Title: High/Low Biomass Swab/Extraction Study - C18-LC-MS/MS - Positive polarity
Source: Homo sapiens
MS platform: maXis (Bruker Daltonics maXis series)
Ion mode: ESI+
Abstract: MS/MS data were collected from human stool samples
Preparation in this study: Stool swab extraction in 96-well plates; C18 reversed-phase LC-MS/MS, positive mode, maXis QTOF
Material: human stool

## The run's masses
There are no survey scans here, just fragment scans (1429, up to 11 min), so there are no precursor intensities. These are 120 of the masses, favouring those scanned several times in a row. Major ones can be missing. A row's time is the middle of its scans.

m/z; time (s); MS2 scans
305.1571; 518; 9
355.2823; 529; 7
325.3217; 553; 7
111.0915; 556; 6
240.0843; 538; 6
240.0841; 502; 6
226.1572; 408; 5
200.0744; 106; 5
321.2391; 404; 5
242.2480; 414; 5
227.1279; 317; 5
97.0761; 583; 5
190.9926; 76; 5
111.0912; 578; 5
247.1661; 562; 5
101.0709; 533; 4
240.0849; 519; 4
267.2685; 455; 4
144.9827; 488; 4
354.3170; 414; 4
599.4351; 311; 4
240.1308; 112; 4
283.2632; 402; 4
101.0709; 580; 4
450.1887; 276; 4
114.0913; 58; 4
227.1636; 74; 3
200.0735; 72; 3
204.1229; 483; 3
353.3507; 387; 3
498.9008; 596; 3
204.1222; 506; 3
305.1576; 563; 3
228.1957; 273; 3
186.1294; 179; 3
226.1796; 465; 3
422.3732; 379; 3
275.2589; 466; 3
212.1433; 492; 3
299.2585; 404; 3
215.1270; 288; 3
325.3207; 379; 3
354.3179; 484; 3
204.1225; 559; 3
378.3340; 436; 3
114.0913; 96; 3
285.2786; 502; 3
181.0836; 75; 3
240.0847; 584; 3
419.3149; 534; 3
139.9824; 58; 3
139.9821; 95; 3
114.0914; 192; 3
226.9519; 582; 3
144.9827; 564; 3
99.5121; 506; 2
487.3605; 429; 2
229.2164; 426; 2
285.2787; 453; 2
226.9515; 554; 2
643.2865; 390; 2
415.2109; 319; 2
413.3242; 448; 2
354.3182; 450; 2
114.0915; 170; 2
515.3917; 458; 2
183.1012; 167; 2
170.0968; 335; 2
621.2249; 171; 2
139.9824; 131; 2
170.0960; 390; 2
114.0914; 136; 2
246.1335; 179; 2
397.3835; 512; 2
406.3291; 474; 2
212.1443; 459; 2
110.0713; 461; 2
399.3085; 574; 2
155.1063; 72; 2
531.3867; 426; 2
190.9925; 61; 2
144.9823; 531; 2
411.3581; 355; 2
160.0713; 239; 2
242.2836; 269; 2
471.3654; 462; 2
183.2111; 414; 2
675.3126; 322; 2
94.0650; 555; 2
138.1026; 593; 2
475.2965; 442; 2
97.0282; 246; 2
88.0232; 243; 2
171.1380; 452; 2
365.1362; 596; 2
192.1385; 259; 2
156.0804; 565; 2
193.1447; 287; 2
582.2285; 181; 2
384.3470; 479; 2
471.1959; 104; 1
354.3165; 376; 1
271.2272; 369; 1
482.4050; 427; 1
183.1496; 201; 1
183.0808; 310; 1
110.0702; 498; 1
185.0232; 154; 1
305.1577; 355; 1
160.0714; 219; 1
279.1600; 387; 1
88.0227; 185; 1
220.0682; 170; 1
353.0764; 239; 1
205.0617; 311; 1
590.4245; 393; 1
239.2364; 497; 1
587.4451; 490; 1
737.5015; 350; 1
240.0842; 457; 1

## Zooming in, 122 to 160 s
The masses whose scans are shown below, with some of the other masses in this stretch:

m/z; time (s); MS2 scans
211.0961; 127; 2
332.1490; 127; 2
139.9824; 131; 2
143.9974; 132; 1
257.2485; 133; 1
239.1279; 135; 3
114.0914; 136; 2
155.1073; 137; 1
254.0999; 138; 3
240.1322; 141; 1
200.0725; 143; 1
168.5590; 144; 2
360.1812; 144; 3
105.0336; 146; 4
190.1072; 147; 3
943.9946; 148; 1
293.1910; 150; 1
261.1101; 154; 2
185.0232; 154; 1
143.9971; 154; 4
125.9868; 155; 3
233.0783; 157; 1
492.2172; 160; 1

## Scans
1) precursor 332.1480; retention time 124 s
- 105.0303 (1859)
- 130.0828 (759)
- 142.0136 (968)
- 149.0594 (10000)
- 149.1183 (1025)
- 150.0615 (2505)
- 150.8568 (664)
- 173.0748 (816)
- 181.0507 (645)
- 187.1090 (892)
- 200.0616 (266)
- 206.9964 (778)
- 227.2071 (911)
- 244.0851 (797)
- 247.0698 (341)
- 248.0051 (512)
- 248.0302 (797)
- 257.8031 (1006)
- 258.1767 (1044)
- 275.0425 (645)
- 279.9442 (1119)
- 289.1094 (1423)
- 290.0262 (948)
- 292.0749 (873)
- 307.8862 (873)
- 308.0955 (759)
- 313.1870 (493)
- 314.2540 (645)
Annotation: Best ion formula, uncertain: C18H22NO5+. This scan alone may not settle the call.
Peaks: 142.0136: C5H4NO4+; 149.0594: C9H9O2+; 181.0507: C9H9O4+; 289.1094: C16H17O5+ (C2H5N lost)

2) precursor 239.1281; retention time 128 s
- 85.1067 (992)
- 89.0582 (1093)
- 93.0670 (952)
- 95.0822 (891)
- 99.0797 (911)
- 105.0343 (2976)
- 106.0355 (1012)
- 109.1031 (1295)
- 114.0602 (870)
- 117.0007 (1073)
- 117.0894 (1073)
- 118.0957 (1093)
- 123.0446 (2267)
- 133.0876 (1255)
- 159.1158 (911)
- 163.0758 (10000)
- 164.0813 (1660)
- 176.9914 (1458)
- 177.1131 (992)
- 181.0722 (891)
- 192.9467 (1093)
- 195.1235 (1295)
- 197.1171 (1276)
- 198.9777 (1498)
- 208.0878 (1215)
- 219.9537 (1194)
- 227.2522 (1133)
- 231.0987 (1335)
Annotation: C13H19O4+; most likely C13H18O4 as [M+H]+. No structure assigned.

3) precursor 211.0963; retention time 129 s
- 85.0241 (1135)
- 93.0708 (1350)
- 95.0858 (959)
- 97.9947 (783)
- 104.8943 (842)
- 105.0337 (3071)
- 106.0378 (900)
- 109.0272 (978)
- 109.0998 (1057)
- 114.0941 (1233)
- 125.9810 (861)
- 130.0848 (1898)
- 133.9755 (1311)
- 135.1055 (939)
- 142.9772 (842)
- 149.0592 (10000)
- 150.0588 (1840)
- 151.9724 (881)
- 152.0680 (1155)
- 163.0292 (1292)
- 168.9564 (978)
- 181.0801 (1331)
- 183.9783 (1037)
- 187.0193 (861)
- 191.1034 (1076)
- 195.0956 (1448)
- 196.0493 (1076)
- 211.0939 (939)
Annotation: Best ion formula, uncertain: C11H15O4+. Some main peaks are unassigned, so the spectrum may be mixed.

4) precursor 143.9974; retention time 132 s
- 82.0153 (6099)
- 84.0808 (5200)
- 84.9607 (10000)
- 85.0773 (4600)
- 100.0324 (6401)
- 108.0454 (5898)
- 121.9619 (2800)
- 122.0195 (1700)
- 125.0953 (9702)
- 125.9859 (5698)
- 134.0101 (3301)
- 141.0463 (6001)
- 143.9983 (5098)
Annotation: Precursor loses H2O to 125.9859. Formula: undetermined. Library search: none.

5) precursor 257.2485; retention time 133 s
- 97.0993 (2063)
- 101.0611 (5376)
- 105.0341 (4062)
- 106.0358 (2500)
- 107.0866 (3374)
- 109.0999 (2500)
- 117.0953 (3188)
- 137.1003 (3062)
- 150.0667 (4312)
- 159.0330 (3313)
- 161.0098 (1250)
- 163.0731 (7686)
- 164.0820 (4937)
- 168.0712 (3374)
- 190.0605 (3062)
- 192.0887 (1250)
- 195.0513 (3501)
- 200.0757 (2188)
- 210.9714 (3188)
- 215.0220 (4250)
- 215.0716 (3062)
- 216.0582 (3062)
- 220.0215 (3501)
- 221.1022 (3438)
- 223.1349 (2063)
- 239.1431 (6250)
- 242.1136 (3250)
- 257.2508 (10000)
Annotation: By mass alone: 101.0611 C5H9O2+. Formula: undetermined. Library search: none.

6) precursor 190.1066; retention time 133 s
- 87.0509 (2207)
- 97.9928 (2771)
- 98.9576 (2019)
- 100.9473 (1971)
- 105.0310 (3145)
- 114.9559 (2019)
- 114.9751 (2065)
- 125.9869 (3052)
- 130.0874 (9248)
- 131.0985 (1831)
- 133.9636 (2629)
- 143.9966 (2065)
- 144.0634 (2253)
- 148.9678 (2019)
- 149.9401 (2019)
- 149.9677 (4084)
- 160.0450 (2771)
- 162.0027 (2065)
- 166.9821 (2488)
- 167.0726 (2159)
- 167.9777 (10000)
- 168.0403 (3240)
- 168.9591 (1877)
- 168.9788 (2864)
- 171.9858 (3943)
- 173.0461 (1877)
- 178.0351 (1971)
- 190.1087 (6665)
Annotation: Composition C8H16NO4+; not identified further. This scan alone may not settle the call. Some main peaks are unassigned, so the spectrum may be mixed.

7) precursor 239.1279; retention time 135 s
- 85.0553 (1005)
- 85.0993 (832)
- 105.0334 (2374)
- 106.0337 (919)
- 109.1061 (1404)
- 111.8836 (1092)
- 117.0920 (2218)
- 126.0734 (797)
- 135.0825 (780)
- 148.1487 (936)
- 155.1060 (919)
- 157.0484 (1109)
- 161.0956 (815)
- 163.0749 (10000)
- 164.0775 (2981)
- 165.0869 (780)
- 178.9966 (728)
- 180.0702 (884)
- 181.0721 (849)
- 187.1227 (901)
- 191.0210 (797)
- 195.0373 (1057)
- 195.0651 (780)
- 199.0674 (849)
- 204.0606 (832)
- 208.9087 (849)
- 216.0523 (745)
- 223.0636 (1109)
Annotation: C13H19O4+; most likely C13H18O4 as [M+H]+. No structure assigned.
Chance of each structure for C13H18O4 [M+H]+: 38% 1-(2-hydroxypropoxy)propan-2-yl benzoate, CC(O)COCC(C)OC(=O)c1ccccc1; 9% 1-(1-hydroxypropan-2-yloxy)propan-2-yl benzoate, CC(CO)OCC(C)OC(=O)c1ccccc1; 53% other
Peaks: 105.0334: C7H5O+; 117.0920: C6H13O2+; 155.1060: C9H15O2+ (C4H4O2 lost); 157.0484: C7H9O4+ (C6H10 lost); 161.0956: C11H13O+ (C2H6O3 lost); 163.0749: C10H11O2+ (C3H8O2 lost); 195.0651: C10H11O4+ (C3H8 lost)

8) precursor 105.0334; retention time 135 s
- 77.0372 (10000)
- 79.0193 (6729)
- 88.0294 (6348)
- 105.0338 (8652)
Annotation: C7H5O+; most likely C7H4O as [M+H]+. No structure assigned.
Peaks: 77.0372: C6H5+ (CO lost); 79.0193: C5H3O+ (C2H2 lost); 105.0338: precursor

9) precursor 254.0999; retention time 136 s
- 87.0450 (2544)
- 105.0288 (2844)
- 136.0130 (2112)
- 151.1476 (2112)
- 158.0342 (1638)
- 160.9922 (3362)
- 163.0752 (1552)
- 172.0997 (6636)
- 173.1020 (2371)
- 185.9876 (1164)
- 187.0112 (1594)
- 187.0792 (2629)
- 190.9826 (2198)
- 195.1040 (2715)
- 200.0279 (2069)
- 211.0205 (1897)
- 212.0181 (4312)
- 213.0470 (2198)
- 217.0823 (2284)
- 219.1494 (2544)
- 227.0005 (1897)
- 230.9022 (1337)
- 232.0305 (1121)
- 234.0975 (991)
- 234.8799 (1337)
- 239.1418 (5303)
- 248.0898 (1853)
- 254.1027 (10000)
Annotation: Best ion formula, uncertain: C10H17NNaO5+. This ion alone may not settle the call. Some main peaks are unassigned, so the spectrum may be mixed.

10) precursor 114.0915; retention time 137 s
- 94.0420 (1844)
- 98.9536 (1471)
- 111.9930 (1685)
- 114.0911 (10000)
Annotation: Composition C6H12NO+; not identified further.

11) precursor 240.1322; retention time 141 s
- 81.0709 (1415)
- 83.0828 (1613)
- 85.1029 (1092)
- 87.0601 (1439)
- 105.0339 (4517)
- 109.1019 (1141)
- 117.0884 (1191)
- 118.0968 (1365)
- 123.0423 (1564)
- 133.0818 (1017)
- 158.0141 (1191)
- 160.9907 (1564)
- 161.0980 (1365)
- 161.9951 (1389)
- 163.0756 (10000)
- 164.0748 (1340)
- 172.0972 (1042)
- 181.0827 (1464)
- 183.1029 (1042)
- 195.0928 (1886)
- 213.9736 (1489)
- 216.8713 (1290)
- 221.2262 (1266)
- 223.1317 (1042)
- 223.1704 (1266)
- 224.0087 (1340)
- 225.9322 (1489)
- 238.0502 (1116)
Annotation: Best ion formula, uncertain: C13H19O4+. What was isolated is the M+1 isotope of that ion.

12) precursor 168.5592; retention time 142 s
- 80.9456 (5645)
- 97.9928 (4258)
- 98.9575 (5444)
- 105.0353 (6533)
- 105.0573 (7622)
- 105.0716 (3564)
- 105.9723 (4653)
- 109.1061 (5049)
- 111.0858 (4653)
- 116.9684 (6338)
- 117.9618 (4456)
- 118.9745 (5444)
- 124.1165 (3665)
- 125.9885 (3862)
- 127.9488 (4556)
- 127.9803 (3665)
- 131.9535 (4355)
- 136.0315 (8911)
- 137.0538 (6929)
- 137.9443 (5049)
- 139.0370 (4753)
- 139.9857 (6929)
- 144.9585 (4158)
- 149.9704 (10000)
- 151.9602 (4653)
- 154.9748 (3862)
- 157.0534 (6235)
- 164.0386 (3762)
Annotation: Formula: undetermined. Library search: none.

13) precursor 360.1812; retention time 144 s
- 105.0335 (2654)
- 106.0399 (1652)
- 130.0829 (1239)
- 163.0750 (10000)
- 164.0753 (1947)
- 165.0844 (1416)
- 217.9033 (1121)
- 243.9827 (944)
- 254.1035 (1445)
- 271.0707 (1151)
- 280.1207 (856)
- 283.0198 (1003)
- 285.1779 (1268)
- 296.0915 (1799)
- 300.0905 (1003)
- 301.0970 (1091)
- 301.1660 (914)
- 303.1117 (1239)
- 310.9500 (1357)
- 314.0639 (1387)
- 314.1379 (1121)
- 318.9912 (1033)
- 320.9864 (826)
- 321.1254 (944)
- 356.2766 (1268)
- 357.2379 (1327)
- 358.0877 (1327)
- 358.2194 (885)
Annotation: Best ion formula, uncertain: C20H26NO5+.

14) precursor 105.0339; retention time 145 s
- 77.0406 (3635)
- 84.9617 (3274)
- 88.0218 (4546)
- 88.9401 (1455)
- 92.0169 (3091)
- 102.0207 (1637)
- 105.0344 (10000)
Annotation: Composition C7H5O+; not identified further. This scan alone may not settle the call.

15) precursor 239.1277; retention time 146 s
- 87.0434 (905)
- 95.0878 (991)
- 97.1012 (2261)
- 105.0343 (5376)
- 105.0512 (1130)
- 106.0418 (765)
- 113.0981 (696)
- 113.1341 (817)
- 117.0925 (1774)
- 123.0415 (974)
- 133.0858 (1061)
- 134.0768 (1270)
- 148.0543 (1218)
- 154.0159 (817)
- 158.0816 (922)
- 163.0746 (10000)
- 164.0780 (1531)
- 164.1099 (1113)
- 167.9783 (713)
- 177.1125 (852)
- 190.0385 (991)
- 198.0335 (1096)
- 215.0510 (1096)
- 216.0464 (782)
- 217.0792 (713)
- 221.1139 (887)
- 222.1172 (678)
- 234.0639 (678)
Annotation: C13H19O4+; most likely C13H18O4 as [M+H]+. No structure assigned.
Chance of each structure for C13H18O4 [M+H]+: 38% 1-(2-hydroxypropoxy)propan-2-yl benzoate, CC(O)COCC(C)OC(=O)c1ccccc1; 9% 1-(1-hydroxypropan-2-yloxy)propan-2-yl benzoate, CC(CO)OCC(C)OC(=O)c1ccccc1; 53% other
Peaks: 87.0434: C4H7O2+; 97.1012: C7H13+; 105.0343: C7H5O+; 117.0925: C6H13O2+; 133.0858: C6H13O3+; 163.0746: C10H11O2+ (C3H8O2 lost)

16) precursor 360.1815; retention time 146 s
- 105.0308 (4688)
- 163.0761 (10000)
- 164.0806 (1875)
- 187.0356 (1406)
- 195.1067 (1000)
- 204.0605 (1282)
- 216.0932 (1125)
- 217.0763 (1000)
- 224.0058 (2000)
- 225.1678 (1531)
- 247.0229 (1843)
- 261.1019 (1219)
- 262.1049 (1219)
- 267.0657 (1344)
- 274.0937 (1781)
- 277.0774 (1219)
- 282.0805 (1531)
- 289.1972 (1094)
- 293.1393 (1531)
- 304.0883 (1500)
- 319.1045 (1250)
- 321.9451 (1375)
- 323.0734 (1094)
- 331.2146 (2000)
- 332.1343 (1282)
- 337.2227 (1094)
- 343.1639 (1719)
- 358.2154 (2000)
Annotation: Best ion formula, uncertain: C20H26NO5+. Some main peaks are unassigned, so the spectrum may be mixed.

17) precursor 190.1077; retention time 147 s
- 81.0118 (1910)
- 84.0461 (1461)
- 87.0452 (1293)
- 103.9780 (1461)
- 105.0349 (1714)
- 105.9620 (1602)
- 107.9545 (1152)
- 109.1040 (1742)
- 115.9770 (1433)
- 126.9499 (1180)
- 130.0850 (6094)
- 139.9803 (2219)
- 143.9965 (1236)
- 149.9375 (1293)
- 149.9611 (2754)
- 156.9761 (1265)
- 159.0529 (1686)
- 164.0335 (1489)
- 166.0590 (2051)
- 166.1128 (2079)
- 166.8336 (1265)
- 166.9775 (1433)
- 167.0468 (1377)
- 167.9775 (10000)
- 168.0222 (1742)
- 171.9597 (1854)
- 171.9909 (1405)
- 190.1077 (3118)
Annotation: Best ion formula, uncertain: C8H16NO4+. Some main peaks are unassigned, so the spectrum may be mixed.

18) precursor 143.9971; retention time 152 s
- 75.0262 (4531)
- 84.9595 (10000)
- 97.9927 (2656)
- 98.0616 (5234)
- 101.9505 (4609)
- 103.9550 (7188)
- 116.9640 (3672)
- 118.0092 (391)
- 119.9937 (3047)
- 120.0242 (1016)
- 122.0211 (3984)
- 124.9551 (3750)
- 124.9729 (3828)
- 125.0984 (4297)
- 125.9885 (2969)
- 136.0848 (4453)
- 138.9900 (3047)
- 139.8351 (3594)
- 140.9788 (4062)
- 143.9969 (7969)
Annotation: Precursor loses C3H6 to 101.9505. Formula: undetermined. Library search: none.

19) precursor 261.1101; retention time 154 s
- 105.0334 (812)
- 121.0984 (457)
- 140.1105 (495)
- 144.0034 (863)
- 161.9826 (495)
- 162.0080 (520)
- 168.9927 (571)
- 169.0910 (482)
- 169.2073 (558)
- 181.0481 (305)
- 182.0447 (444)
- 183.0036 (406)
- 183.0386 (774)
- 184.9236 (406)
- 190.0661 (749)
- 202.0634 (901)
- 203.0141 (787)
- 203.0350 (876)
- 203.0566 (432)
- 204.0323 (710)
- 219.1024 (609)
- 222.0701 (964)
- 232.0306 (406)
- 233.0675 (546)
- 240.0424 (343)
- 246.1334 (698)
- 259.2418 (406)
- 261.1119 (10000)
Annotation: Best ion formula, uncertain: C13H18NaO4+. This ion alone may not settle the call.

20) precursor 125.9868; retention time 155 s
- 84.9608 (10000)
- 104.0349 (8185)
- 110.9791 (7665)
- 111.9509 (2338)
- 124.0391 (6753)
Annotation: Reads as inorganic or metal-containing ion. This scan alone may not settle the call.

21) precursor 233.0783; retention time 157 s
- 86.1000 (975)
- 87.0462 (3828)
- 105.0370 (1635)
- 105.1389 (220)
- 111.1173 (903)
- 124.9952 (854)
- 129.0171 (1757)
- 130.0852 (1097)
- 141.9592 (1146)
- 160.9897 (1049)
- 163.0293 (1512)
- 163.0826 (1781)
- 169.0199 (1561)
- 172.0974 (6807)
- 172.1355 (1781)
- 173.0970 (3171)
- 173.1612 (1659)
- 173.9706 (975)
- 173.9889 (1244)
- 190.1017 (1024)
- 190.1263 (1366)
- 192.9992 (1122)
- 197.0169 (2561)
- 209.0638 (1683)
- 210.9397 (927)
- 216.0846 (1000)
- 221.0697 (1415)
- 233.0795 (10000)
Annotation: Best ion formula, uncertain: C11H14NaO4+. This ion alone may not settle the call. Some main peaks are unassigned, so the spectrum may be mixed.

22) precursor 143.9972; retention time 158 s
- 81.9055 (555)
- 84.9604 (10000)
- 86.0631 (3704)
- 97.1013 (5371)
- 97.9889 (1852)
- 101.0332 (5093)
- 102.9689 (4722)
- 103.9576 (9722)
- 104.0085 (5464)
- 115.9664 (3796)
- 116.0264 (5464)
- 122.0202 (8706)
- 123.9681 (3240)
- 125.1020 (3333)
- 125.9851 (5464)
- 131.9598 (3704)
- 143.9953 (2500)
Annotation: Precursor loses C2H4 to 115.9664. Formula: undetermined. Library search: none.

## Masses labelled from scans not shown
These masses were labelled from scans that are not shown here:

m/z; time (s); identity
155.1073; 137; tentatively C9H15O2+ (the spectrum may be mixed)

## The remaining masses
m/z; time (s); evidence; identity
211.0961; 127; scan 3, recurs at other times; tentatively C11H15O4+ (the spectrum may be mixed) (perhaps background, or a peak's tail)
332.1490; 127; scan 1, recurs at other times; tentatively C18H22NO5+ (perhaps background, or a peak's tail)
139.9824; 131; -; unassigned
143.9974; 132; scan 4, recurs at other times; unassigned (perhaps background, or a peak's tail)
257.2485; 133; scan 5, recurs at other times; unassigned (perhaps background, or a peak's tail)
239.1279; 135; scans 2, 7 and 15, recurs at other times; probably C13H18O4 [M+H]+ (perhaps background, or a peak's tail)
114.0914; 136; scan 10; probably C6H12NO+
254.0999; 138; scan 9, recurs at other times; tentatively C10H17NNaO5+ (the spectrum may be mixed) (perhaps background, or a peak's tail)
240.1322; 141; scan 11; perhaps an isotope peak of C13H19O4+
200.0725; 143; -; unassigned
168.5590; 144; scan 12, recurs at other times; unassigned (perhaps background, or a peak's tail)
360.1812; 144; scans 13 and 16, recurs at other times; tentatively C20H26NO5+ (perhaps background, or a peak's tail)
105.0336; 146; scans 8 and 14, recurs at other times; probably C7H4O [M+H]+ (perhaps background, or a peak's tail)
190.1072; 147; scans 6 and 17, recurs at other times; probably C8H16NO4+ (the spectrum may be mixed) (perhaps background, or a peak's tail)
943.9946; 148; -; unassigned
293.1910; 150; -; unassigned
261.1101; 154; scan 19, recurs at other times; tentatively C13H18NaO4+ (perhaps background, or a peak's tail)
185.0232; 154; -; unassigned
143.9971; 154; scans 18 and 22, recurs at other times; unassigned (perhaps background, or a peak's tail)
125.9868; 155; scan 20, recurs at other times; probably an inorganic or metal-containing ion (perhaps background, or a peak's tail)
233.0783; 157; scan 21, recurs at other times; tentatively C11H14NaO4+ (the spectrum may be mixed) (perhaps background, or a peak's tail)
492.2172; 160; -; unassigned